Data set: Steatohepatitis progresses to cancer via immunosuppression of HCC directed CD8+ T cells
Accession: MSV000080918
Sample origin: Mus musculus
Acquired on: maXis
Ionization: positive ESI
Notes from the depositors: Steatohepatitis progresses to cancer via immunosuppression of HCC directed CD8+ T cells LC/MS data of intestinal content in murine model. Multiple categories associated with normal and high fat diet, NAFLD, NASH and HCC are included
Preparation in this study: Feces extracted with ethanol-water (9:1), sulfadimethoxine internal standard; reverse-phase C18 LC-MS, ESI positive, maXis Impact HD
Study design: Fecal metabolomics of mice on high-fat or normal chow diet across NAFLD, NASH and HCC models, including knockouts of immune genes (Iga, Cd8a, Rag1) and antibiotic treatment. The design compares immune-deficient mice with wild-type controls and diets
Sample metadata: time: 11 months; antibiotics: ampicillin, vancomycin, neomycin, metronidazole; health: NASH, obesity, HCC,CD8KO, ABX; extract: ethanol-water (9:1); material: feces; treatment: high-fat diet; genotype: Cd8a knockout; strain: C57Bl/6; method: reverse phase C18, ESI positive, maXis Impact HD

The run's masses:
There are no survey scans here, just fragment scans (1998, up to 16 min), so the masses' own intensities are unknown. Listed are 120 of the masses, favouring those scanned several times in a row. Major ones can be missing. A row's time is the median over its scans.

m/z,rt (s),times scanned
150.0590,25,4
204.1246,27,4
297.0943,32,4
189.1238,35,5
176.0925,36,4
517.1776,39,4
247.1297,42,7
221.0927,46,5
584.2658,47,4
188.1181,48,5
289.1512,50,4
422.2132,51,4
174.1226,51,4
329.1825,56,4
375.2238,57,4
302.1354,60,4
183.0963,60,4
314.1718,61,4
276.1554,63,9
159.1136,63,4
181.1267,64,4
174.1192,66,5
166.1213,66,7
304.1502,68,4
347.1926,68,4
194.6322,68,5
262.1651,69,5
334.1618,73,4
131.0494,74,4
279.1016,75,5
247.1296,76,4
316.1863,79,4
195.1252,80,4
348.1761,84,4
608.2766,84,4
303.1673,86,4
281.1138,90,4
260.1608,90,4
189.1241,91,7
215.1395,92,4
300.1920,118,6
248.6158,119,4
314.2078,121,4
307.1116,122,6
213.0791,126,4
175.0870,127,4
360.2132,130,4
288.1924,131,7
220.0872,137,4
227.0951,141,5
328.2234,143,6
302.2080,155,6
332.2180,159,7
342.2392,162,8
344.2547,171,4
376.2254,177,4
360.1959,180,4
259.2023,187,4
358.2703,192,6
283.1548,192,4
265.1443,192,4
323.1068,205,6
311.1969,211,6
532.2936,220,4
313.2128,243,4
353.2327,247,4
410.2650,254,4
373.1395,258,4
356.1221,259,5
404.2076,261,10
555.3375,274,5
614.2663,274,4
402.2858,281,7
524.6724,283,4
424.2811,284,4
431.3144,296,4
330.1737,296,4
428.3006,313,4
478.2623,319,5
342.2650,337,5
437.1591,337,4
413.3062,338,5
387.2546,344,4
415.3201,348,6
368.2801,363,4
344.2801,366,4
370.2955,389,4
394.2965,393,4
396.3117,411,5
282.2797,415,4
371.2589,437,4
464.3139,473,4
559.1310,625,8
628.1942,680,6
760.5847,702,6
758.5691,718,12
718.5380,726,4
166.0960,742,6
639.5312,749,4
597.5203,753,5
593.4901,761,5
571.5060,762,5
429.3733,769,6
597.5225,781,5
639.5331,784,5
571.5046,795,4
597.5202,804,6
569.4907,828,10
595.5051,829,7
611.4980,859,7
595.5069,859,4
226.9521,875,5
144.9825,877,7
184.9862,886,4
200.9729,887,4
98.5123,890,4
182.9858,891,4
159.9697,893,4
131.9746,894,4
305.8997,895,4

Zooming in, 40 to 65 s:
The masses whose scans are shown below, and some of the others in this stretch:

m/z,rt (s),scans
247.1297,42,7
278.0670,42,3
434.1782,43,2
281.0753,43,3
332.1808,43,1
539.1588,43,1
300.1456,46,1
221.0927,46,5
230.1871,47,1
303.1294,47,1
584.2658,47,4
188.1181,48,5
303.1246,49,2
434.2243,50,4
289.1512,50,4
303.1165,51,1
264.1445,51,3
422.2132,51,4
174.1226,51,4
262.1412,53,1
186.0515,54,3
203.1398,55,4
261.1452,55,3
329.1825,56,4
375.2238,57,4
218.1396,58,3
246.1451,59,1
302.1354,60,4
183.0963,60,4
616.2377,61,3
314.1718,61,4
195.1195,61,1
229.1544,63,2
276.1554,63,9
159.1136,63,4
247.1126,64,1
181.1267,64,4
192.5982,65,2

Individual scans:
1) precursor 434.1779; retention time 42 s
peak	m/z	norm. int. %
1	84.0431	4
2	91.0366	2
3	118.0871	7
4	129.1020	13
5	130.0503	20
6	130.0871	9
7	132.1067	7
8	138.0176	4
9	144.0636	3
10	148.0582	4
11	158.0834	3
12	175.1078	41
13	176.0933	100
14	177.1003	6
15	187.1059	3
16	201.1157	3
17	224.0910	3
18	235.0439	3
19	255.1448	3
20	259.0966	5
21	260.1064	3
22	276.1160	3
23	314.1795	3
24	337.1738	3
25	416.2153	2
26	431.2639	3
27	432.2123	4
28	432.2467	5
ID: Fragments with one fitting formula: 118.0871 C5H12NO2+.

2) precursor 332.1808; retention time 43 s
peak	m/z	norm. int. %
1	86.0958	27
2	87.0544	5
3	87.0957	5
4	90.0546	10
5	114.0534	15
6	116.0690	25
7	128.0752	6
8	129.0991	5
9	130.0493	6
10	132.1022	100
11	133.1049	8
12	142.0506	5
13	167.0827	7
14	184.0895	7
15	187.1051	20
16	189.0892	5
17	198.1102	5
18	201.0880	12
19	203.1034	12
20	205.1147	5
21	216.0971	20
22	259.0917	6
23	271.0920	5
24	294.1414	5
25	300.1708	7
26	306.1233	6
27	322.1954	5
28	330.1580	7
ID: Formula candidates: C14H26N3O6+ 0.12. Fragments with one fitting formula: 116.0690 C5H10NO2+, 90.0546 C3H8NO2+, 86.0958 C5H12N+. Possible markers: 86.0958 (leucine or isoleucine immonium).

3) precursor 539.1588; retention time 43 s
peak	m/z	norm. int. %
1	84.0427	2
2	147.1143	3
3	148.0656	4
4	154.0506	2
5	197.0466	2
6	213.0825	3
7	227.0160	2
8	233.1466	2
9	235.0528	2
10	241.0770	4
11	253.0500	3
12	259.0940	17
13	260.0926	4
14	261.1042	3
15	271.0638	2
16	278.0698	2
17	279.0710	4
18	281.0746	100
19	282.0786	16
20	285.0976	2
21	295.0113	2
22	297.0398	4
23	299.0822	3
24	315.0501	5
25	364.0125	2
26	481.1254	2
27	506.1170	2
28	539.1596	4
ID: Tentative composition C20H28N4NaO12+. This ion alone may not settle the call. (p = 0.73)

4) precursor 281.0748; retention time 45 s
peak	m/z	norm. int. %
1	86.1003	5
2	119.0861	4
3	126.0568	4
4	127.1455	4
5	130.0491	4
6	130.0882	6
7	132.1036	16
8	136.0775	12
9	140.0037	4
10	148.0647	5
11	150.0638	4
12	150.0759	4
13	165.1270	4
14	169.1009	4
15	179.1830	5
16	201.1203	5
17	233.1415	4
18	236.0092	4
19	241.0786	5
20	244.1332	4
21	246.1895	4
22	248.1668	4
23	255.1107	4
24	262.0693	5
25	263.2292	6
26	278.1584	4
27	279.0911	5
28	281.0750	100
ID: Tentative composition C10H14N2NaO6+. This ion alone may not settle the call.

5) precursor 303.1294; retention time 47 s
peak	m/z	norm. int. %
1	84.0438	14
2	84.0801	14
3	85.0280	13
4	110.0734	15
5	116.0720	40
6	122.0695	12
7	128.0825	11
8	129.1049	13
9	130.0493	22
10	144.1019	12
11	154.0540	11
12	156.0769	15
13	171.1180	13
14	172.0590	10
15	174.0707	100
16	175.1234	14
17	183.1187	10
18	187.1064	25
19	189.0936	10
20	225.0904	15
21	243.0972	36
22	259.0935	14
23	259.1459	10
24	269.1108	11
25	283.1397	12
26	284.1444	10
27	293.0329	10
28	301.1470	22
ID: Fragments with one fitting formula: 116.0720 C5H10NO2+, 84.0801 C5H10N+.

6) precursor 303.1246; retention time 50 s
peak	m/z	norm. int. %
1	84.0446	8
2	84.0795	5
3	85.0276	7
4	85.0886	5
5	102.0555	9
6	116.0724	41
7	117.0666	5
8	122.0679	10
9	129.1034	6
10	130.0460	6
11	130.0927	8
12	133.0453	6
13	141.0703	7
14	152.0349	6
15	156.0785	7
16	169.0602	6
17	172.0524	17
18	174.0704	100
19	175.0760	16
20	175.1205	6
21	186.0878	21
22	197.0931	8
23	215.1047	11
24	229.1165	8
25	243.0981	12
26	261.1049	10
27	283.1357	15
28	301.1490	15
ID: Fragments with one fitting formula: 141.0703 C11H9+, 102.0555 C4H8NO2+.

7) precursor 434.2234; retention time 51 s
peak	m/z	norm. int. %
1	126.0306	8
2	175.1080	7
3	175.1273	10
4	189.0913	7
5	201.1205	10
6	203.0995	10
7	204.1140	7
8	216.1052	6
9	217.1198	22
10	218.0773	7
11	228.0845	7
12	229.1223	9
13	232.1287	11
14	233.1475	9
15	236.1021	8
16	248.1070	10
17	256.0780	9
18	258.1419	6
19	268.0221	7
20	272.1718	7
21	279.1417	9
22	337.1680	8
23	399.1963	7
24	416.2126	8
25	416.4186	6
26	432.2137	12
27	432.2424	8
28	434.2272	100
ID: Mass differences fit H2O to 416.2126, C6H10O5 to 272.1718.

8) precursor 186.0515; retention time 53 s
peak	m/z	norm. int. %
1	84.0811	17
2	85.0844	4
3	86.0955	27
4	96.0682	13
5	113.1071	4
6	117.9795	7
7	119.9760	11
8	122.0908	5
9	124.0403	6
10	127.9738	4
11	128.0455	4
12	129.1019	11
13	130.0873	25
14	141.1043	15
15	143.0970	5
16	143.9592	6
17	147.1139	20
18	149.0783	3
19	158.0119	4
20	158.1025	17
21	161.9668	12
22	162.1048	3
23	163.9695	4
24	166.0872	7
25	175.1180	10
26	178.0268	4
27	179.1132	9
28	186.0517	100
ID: Unknown.

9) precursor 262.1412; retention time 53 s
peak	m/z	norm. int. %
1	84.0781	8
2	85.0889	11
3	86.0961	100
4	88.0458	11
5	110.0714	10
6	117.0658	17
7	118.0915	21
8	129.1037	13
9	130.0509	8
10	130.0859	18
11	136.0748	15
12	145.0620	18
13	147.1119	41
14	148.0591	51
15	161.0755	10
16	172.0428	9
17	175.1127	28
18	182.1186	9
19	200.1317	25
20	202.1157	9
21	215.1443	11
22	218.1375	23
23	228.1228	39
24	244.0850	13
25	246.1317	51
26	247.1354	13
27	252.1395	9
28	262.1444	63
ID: Tentative composition C10H20N3O5+. The call may need more than this one scan. (p = 0.60).
Annotated peaks:
148.0591 C5H10NO4+ (loss of C5H10N2O)
147.1119 C6H15N2O2+ (loss of C4H5NO3)
145.0620 C5H9N2O3+ (loss of C5H11NO2)
136.0748 C8H10NO+
130.0859 C6H12NO2+ (loss of C4H8N2O3)
130.0509 C5H8NO3+ (loss of C5H12N2O2)
129.1037 C6H13N2O+ (loss of C4H7NO4)
117.0658 C4H9N2O2+ (loss of C6H11NO3)
110.0714 C5H8N3+ (loss of C5H12O5)
86.0961 C5H12N+ (loss of C5H8N2O5)

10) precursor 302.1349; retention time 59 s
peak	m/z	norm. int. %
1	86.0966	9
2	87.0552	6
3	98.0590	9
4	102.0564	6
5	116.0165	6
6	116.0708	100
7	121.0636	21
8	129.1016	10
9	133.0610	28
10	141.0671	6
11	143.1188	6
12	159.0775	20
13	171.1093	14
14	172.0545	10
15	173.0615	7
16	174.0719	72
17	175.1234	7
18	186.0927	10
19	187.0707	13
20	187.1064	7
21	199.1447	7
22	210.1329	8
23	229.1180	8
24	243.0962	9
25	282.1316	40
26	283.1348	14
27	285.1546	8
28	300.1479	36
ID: Fragments with one fitting formula: 116.0708 C5H10NO2+, 102.0564 C4H8NO2+, 87.0552 C3H7N2O+, 86.0966 C5H12N+.

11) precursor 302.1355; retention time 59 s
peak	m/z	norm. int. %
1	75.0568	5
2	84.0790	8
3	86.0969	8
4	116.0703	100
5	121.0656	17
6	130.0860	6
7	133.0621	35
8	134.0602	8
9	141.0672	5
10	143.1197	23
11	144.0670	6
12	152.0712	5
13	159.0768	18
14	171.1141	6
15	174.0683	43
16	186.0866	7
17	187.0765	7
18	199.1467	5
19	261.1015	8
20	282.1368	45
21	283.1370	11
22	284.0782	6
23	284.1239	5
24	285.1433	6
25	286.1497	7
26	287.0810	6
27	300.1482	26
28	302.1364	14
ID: Fragments with one fitting formula: 116.0703 C5H10NO2+, 86.0969 C5H12N+, 84.0790 C5H10N+, 75.0568 C2H7N2O+.

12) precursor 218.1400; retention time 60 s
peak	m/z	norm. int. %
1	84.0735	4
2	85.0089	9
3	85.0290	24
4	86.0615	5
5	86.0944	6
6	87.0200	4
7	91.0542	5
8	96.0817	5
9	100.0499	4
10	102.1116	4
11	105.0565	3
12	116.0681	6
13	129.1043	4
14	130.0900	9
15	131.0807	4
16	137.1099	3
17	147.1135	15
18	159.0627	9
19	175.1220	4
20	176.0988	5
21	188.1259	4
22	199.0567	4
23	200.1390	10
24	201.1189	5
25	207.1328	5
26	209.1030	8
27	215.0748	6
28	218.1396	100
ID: Tentative composition C10H20NO4+.

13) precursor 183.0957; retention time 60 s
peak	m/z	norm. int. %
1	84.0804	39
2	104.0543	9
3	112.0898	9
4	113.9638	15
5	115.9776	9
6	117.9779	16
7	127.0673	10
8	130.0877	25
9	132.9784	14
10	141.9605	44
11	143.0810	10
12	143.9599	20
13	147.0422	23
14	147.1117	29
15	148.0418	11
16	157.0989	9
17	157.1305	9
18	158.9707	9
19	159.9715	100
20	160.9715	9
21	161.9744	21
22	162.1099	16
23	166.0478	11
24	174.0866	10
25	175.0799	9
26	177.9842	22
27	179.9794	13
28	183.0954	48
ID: Fragments with one fitting formula: 84.0804 C5H10N+. Possible markers: 84.0804 (lysine or pipecolate immonium).

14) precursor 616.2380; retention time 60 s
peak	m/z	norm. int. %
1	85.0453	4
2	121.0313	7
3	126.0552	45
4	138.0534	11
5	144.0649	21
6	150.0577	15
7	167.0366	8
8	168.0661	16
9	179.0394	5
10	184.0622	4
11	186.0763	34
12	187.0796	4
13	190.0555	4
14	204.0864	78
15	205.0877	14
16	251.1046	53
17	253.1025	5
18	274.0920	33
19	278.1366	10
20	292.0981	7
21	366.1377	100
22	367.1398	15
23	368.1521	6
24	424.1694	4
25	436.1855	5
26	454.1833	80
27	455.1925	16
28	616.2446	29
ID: Formula candidates: C31H38NO12+ 0.39; C28H42NO12S+ 0.12. Mass differences fit C6H10O5 to 454.1833.

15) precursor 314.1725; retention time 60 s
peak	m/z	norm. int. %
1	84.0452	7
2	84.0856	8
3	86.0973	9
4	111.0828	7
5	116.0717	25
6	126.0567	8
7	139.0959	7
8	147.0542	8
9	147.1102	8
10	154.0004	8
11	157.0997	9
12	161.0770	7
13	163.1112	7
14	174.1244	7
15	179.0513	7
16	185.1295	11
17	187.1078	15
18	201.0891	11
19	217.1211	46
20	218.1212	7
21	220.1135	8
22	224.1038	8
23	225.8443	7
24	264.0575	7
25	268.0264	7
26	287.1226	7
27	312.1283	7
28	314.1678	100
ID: Likely formula C14H23N3O5 ([M+H]+, ion C14H24N3O5+). This scan alone may not settle the call. (p = 0.75).
Chance of each structure for C14H23N3O5 [M+H]+:
Pro-Pro-Thr, CC(O)C(NC(=O)C1CCCN1C(=O)C1CCCN1)C(=O)O 47%
something else 53%
Annotated peaks:
314.1678 precursor
224.1038 C10H14N3O3+ (loss of C4H10O2)
187.1078 C8H15N2O3+ (loss of C6H9NO2)
185.1295 C9H17N2O2+ (loss of C5H7NO3)
174.1244 C7H16N3O2+ (loss of C7H8O3)
163.1112 C11H15O+ (loss of C3H9N3O4)
157.0997 C12H13+
147.0542 C8H7N2O+
116.0717 C5H10NO2+ (loss of C9H14N2O3)
86.0973 C5H12N+
84.0452 C4H6NO+

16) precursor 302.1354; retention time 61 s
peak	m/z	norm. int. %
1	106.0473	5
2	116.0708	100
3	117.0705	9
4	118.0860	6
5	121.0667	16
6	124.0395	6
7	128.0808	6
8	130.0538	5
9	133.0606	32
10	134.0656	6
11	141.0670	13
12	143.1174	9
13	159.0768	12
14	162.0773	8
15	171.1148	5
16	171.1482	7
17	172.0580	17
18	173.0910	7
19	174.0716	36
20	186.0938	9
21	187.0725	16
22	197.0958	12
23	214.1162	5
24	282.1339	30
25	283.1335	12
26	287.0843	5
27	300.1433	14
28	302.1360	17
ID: Fragments with one fitting formula: 118.0860 C5H12NO2+, 116.0708 C5H10NO2+.

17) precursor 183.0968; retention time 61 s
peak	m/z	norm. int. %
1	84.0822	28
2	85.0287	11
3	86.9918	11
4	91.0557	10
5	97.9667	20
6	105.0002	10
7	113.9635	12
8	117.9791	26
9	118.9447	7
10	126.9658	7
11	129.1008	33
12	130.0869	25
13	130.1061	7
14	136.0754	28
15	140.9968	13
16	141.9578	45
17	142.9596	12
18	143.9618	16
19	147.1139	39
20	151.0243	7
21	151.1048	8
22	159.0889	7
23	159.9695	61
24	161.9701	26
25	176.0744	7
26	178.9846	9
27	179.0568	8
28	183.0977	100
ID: Fragments with one fitting formula: 84.0822 C5H10N+. Possible markers: 84.0822 (lysine or pipecolate immonium).

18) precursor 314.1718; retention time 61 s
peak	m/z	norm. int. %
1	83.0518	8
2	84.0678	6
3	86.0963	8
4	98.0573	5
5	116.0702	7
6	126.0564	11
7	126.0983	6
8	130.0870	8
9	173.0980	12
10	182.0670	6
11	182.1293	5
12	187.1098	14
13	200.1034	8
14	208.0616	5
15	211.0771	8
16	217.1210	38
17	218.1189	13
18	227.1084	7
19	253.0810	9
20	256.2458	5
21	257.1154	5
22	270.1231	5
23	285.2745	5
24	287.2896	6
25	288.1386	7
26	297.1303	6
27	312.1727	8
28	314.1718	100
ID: [M+H]+ of C14H23N3O5; a weak lead is Pro-Pro-Thr, CC(O)C(NC(=O)C1CCCN1C(=O)C1CCCN1)C(=O)O or something close to it. (p = 0.56). Likely class: Polypeptides. This scan alone may not settle the call.
Annotated peaks:
314.1718 precursor
218.1189 C13H16NO2+
200.1034 C8H14N3O3+ (loss of C6H10O2)
182.1293 C9H16N3O+ (loss of C5H8O4)
130.0870 C6H12NO2+ (loss of C8H12N2O3)
126.0564 C6H8NO2+ (loss of C8H16N2O3)
116.0702 C5H10NO2+ (loss of C9H14N2O3)
86.0963 C5H12N+

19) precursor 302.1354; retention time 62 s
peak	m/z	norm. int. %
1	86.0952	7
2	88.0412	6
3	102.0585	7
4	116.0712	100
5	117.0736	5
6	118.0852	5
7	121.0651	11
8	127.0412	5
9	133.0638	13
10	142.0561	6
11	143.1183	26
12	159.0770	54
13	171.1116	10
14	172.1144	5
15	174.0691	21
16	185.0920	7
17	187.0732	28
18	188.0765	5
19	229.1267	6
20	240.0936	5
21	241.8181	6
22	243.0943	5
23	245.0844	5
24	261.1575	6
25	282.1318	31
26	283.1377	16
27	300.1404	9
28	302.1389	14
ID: Fragments with one fitting formula: 118.0852 C5H12NO2+, 116.0712 C5H10NO2+, 86.0952 C5H12N+.

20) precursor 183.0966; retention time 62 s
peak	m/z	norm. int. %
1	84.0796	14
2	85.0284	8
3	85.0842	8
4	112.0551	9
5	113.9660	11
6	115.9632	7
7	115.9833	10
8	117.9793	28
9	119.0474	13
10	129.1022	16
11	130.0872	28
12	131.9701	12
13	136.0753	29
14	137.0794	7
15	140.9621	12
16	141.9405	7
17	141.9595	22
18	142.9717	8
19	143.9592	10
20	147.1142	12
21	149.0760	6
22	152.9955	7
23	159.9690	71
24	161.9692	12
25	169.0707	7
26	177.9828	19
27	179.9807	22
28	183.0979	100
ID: Unknown.

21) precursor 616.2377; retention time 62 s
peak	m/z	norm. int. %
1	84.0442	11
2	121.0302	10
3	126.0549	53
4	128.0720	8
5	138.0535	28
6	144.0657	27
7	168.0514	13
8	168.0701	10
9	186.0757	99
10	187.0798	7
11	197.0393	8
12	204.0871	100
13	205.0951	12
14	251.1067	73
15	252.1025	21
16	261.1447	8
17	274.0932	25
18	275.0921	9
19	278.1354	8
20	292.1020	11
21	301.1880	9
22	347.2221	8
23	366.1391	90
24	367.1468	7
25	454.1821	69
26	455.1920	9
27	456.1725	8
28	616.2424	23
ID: Formula candidates: C31H38NO12+ 0.33; C28H42NO12S+ 0.12. Mass differences fit C6H10O5 to 454.1821. Fragments with one fitting formula: 128.0720 C6H10NO2+.

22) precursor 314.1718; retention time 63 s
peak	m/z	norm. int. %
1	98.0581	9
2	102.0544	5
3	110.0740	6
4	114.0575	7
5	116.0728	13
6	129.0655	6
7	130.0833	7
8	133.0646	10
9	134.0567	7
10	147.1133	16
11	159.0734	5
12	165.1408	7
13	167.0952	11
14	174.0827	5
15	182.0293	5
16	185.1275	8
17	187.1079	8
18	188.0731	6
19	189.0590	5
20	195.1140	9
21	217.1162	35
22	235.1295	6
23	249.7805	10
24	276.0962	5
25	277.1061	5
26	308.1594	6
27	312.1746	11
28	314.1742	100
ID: Tentative composition C14H24N3O5+. This scan alone may not settle the call.

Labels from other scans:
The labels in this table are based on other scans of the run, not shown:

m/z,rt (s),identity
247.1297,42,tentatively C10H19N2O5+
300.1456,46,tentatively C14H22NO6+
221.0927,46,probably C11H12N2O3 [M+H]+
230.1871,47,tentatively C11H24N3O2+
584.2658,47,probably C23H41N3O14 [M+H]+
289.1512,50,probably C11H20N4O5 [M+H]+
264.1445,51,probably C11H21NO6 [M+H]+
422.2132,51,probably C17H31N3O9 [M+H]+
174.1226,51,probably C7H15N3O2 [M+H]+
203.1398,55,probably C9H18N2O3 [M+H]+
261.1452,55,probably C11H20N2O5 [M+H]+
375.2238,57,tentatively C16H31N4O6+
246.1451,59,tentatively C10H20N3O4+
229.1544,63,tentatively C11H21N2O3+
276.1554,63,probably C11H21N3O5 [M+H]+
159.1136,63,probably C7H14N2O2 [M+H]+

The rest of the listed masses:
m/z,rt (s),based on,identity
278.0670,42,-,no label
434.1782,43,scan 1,no label
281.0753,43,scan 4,tentatively C10H14N2NaO6+
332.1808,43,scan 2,no label
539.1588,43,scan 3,tentatively C20H28N4NaO12+
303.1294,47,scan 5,no label
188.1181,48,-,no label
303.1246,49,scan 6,no label
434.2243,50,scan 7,no label
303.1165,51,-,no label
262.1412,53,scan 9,tentatively C10H20N3O5+
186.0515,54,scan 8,no label
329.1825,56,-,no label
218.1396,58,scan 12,tentatively C10H20NO4+
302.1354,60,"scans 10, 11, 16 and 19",no label
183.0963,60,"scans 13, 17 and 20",no label
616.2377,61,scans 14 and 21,no label
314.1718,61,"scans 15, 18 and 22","tentatively Pro-Pro-Thr or an isomer, C14H23N3O5 [M+H]+"
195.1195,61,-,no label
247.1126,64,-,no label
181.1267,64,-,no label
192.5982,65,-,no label